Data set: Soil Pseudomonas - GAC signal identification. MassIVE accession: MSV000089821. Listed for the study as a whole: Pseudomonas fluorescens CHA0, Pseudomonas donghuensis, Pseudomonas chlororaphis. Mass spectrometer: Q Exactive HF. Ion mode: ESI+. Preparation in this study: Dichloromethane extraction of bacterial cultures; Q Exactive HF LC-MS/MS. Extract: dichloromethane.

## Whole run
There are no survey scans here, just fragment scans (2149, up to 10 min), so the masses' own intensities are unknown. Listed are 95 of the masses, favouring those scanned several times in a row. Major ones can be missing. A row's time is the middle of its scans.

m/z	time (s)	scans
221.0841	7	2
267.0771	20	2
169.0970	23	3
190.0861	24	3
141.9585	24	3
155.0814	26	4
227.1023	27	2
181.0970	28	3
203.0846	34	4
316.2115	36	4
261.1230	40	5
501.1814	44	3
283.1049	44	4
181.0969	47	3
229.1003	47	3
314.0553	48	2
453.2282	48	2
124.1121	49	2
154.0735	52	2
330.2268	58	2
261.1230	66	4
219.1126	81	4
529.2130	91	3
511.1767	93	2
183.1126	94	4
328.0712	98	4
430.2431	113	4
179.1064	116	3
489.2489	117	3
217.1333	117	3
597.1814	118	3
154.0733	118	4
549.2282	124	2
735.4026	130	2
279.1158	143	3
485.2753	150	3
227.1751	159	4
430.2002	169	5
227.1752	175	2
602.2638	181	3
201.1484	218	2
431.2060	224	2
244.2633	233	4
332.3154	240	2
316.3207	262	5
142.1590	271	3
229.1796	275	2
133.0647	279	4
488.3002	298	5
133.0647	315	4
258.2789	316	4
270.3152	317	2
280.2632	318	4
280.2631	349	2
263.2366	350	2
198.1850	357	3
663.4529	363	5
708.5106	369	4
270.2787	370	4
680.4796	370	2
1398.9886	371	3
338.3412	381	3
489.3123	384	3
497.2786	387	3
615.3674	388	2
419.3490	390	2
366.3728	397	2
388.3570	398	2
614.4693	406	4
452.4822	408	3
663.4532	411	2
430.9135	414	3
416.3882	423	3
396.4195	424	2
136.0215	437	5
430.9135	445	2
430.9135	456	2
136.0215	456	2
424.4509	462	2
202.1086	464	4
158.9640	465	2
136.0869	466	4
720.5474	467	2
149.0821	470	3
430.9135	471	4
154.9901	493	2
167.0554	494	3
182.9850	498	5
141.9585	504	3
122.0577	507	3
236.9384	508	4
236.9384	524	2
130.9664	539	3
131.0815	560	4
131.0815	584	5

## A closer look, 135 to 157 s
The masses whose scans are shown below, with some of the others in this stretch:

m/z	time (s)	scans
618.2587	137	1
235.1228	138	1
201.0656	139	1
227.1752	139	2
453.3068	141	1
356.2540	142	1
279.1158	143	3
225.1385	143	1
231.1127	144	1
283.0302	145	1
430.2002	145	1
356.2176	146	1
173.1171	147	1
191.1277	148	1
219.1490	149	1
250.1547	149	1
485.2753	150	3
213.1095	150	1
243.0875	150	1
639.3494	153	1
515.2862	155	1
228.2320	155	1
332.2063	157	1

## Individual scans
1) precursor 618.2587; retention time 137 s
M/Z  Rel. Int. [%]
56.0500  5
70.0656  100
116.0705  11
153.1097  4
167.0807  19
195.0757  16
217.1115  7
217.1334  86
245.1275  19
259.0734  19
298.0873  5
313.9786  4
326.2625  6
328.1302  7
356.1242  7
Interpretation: Likely formula C29H39N5O8S ([M+H]+, ion C29H40N5O8S+). Likely class: Polypeptides.
Chance of each structure for C29H39N5O8S [M+H]+:
  CS(=O)CCC(NC(=O)C1CCC(=O)N1)C(=O)N1CCCC1C(=O)NC(Cc1ccccc1)C(=O)N1CCCC1C(=O)O (in silico), p=0.15
  something else, p=0.85
Peaks:
  245.1275 C12H15N5O+•
  217.1334 C13H17N2O+
  217.1115 C8H17N4OS+
  116.0705 C5H10NO2+
  70.0656 C4H8N+
  56.0500 C3H6N+

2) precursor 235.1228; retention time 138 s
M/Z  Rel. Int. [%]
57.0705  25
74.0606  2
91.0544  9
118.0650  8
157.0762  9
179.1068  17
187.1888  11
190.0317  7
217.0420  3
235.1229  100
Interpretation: Precursor loses C6H6 to 157.0762. Small ions: 157.0762 C10H9N2+, 74.0606 C3H8NO+. No formula scored well. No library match.

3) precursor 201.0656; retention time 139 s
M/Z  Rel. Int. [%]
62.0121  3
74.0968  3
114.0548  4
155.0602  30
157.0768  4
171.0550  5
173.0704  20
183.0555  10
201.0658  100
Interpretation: The ion is C11H9N2O2+.
Peaks:
  201.0658 C11H9N2O2+ precursor
  183.0555 C11H7N2O+ loss of H2O
  173.0704 C10H9N2O+ loss of CO
  171.0550 C10H7N2O+ loss of CH2O
  157.0768 C10H9N2+ loss of CO2
  155.0602 C10H7N2+ loss of CH2O2

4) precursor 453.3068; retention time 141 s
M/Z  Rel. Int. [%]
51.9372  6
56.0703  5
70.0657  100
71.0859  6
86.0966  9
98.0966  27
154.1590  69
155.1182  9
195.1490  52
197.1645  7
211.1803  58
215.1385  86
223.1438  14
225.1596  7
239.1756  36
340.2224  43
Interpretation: Likely formula C23H40N4O5 ([M+H]+, ion C23H41N4O5+).
Peaks:
  239.1756 C13H23N2O2+
  225.1596 C12H21N2O2+
  223.1438 C12H19N2O2+
  215.1385 C10H19N2O3+
  211.1803 C12H23N2O+
  197.1645 C11H21N2O+
  195.1490 C11H19N2O+
  155.1182 C8H15N2O+
  154.1590 C10H20N+
  98.0966 C6H12N+
  86.0966 C5H12N+
  71.0859 C5H11+
  70.0657 C4H8N+

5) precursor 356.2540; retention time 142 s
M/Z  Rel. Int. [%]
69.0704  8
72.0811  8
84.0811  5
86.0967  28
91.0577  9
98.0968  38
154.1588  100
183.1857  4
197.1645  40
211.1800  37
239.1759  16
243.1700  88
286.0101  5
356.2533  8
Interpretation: Likely formula C18H33N3O4 ([M+H]+, ion C18H34N3O4+). Likely class: Carboxylic acids and derivatives.
Peaks:
  356.2533 C18H34N3O4+ precursor
  243.1700 C12H23N2O3+ loss of C6H11NO
  239.1759 C13H23N2O2+ loss of C5H11NO2
  211.1800 C12H23N2O+ loss of C6H11NO3
  197.1645 C11H21N2O+ loss of C7H13NO3
  183.1857 C11H23N2+ loss of C7H11NO4
  154.1588 C10H20N+
  98.0968 C6H12N+
  86.0967 C5H12N+
  84.0811 C5H10N+
  72.0811 C4H10N+
  69.0704 C5H9+

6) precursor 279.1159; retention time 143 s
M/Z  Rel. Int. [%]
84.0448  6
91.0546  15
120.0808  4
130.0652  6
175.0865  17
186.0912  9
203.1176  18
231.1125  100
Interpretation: Likely formula C14H18N2O2S ([M+H]+, ion C14H19N2O2S+). Likely class: Carboxylic acids and derivatives.
Chance of each structure for C14H18N2O2S [M+H]+:
  3-benzyl-6-(2-methylsulfanylethyl)piperazine-2,5-dione, CSCCC1NC(=O)C(Cc2ccccc2)NC1=O (in silico), p=0.21
  something else, p=0.79
Peaks:
  231.1125 C13H15N2O2+ loss of CH4S
  203.1176 C12H15N2O+ loss of C2H4OS
  186.0912 C12H12NO+ loss of C2H7NOS
  175.0865 C10H11N2O+ loss of C4H8OS
  130.0652 C9H8N+ loss of C5H11NO2S
  120.0808 C8H10N+ loss of C6H9NO2S
  91.0546 C7H7+ loss of C7H12N2O2S
  84.0448 C4H6NO+ loss of C10H13NOS

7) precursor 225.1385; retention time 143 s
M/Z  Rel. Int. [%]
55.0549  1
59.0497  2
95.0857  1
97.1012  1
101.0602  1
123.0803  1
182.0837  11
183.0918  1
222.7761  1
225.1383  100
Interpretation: Likely formula C15H16N2 ([M+H]+, ion C15H17N2+).
Chance of each structure for C15H16N2 [M+H]+:
  1-butyl-9H-pyrido[3,4-b]indole, CCCCc1nccc2c1[nH]c1ccccc12, p=0.22
  1-(2-methylpropyl)-9H-pyrido[3,4-b]indole, CC(C)Cc1nccc2c1[nH]c1ccccc12, p=0.17
  Marinoquinoline B, CC(C)Cc1nc2ccccc2c2cc[nH]c12, p=0.06
  something else, p=0.55
Peaks:
  225.1383 C15H17N2+ precursor
  183.0918 C12H11N2+ loss of C3H6
  182.0837 C12H10N2+•
  97.1012 C7H13+ loss of C8H4N2
  95.0857 C7H11+ loss of C8H6N2
  55.0549 C4H7+ loss of C11H10N2

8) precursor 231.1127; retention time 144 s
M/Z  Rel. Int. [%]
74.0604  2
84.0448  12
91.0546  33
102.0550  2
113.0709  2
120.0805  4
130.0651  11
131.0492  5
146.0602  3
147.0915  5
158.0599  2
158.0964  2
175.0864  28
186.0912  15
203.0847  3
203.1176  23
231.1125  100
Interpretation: The ion is C13H15N2O2+.
Peaks:
  231.1125 C13H15N2O2+ precursor
  203.1176 C12H15N2O+ loss of CO
  186.0912 C12H12NO+ loss of CH3NO
  175.0864 C10H11N2O+ loss of C3H4O
  158.0964 C11H12N+ loss of C2H3NO2
  158.0599 C10H8NO+ loss of C3H7NO
  147.0915 C9H11N2+ loss of C4H4O2
  146.0602 C9H8NO+ loss of C4H7NO
  131.0492 C9H7O+ loss of C4H8N2O
  130.0651 C9H8N+ loss of C4H7NO2
  120.0805 C8H10N+ loss of C5H5NO2
  113.0709 C5H9N2O+ loss of C8H6O
  102.0550 C4H8NO2+ loss of C9H7N
  91.0546 C7H7+ loss of C6H8N2O2
  84.0448 C4H6NO+ loss of C9H9NO
  74.0604 C3H8NO+ loss of C10H7NO

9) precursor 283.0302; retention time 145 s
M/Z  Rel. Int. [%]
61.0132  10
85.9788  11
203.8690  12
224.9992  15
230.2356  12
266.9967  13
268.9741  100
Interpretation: Reads as inorganic or metal-containing ion. This scan alone may not settle the call.

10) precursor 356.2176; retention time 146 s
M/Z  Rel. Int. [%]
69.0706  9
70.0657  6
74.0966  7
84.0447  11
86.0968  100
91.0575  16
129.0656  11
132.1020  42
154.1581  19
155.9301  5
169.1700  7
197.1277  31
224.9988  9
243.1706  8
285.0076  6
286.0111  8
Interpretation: Likely formula C17H29N3O5 ([M+H]+, ion C17H30N3O5+).
Peaks:
  243.1706 C12H23N2O3+ loss of C5H7NO2
  197.1277 C10H17N2O2+ loss of C7H13NO3
  169.1700 C10H21N2+ loss of C7H9NO5
  132.1020 C6H14NO2+
  129.0656 C5H9N2O2+
  86.0968 C5H12N+
  84.0447 C4H6NO+
  74.0966 C4H12N+
  70.0657 C4H8N+
  69.0706 C5H9+

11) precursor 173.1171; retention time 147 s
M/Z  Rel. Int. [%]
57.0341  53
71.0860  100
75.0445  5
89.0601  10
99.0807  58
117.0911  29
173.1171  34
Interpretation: The ion is C9H17O3+.
Chance of each structure:
  [(2R)-2,3-dihydroxypropyl] hexanoate, CCCCCC(=O)OCC(O)CO as [M+H-H2O]+, p=0.28
  oxiran-2-ylmethyl hexanoate, CCCCCC(=O)OCC1CO1 as [M+H]+, p=0.07
  something else, p=0.65
Peaks:
  173.1171 C9H17O3+ precursor
  117.0911 C6H13O2+ loss of C3H4O
  99.0807 C6H11O+ loss of C3H6O2
  89.0601 C4H9O2+ loss of C5H8O
  75.0445 C3H7O2+ loss of C6H10O
  71.0860 C5H11+ loss of C4H6O3
  57.0341 C3H5O+ loss of C6H12O2

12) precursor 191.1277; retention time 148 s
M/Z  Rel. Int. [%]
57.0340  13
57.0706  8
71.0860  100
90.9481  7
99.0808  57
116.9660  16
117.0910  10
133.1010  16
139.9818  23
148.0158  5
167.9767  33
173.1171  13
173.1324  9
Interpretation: Likely formula C9H18O4 ([M+H]+, ion C9H19O4+).
Chance of each structure for C9H18O4 [M+H]+:
  [(2R)-2,3-dihydroxypropyl] hexanoate, CCCCCC(=O)OCC(O)CO, p=0.49
  something else, p=0.51
Peaks:
  173.1171 C9H17O3+ loss of H2O
  117.0910 C6H13O2+ loss of C3H6O2
  99.0808 C6H11O+ loss of C3H8O3
  71.0860 C5H11+ loss of C4H8O4
  57.0706 C4H9+ loss of C5H10O4
  57.0340 C3H5O+ loss of C6H14O3

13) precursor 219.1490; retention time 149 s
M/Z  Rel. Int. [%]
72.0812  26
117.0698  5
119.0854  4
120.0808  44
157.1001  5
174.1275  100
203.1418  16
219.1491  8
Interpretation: The ion is C13H19N2O+.
Chance of each structure:
  3-benzyl-6,6-dimethylpiperazin-2-one, CC1(C)CNC(Cc2ccccc2)C(=O)N1 as [M+H]+, p=0.15
  2-[(2-hydroxy-2-phenylethyl)amino]-3-methylbutanamide, CC(C)C(NCC(O)c1ccccc1)C(N)=O as [M+H-H2O]+, p=0.04
  something else, p=0.81
Peaks:
  219.1491 C13H19N2O+ precursor
  174.1275 C12H16N+ loss of CH3NO
  120.0808 C8H10N+ loss of C5H9NO
  119.0854 C9H11+ loss of C4H8N2O
  117.0698 C9H9+ loss of C4H10N2O
  72.0812 C4H10N+ loss of C9H9NO

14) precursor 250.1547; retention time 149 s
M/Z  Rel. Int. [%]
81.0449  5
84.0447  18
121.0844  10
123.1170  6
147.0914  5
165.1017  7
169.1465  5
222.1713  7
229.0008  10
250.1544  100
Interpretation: Small ions: 147.0914 C9H11N2+, 123.1170 C9H15+, 84.0447 C4H6NO+, 81.0449 C4H5N2+. No formula scored well. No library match.

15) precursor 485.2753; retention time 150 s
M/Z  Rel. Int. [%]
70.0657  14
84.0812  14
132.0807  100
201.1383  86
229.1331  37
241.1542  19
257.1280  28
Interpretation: The ion is C26H37N4O5+. Likely class: Carboxylic acids and derivatives.
Peaks:
  257.1280 C15H17N2O2+
  241.1542 C12H21N2O3+
  229.1331 C14H17N2O+
  201.1383 C13H17N2+
  132.0807 C9H10N+
  84.0812 C5H10N+
  70.0657 C4H8N+

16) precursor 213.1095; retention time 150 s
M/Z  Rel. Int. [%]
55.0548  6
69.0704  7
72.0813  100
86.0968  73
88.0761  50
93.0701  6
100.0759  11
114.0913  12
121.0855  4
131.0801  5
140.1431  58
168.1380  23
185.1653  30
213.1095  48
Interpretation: Comes out with scan 12, and the two masses fit one molecule, C9H18O4, as [M+H]+ there and [M+Na]+ here. Going by this scan only: Small ions: 88.0761 C4H10NO+, 69.0704 C5H9+, 55.0548 C4H7+. No formula scored well. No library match.

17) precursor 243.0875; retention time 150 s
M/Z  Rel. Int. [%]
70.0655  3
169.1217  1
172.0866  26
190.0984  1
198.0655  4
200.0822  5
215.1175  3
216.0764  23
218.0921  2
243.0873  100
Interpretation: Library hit: lumichrome; C12H10N4O2; [M+H]+; Cc1cc2nc3nc(O)nc(O)c3nc2cc1C. Regioisomers cannot be ruled out by MS2.
Peaks:
  243.0873 C12H11N4O2+ precursor
  216.0764 C11H10N3O2+ loss of HCN
  200.0822 C11H10N3O+ loss of HNCO
  198.0655 C11H8N3O+ loss of CH3NO
  172.0866 C10H10N3+ loss of C2HNO2

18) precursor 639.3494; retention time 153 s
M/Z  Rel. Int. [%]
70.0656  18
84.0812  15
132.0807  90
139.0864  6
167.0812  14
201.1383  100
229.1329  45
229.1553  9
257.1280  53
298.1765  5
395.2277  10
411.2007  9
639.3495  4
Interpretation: Likely formula C33H46N6O7 ([M+H]+, ion C33H47N6O7+).
Peaks:
  639.3495 C33H47N6O7+ precursor
  298.1765 C14H24N3O4+
  257.1280 C15H17N2O2+
  229.1553 C11H21N2O3+
  201.1383 C13H17N2+
  167.0812 C8H11N2O2+
  139.0864 C7H11N2O+
  132.0807 C9H10N+
  84.0812 C5H10N+
  70.0656 C4H8N+

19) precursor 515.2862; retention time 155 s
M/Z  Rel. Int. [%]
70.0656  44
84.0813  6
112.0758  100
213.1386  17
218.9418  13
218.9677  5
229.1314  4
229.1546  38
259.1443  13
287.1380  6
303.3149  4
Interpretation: Small ions: 112.0758 C6H10NO+, 84.0813 C5H10N+, 70.0656 C4H8N+. Ranked ion formulas (unconfirmed): C27H39N4O6+, score 0.10. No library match.

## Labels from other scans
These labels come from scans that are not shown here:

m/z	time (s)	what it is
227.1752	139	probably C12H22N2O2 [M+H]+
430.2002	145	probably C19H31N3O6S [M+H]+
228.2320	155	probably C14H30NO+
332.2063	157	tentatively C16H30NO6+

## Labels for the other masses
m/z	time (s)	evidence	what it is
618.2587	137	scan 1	probably C29H39N5O8S [M+H]+
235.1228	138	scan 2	unknown
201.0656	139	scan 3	C11H9N2O2+
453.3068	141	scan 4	probably C23H40N4O5 [M+H]+
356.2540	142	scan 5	probably C18H33N3O4 [M+H]+
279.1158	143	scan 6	probably C14H18N2O2S [M+H]+
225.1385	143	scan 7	probably C15H16N2 [M+H]+
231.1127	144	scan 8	C13H15N2O2+
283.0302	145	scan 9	probably an inorganic or metal-containing ion
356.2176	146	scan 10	probably C17H29N3O5 [M+H]+
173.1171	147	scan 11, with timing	probably [M+H-H2O]+ of the molecule that gives 191.1277 (C9H18O4)
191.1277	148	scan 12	probably C9H18O4 [M+H]+
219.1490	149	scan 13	C13H19N2O+
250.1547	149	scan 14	unknown
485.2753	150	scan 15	C26H37N4O5+
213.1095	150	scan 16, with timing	probably [M+Na]+ of the molecule that gives 191.1277 (C9H18O4)
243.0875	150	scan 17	putatively lumichrome, C12H10N4O2 [M+H]+
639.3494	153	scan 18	probably C33H46N6O7 [M+H]+
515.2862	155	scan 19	unknown

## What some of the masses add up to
- At 148 s, 3 masses probably come from one molecule, C9H18O4: 191.1277 [M+H]+, 213.1095 [M+Na]+ and 173.1171 [M+H-H2O]+.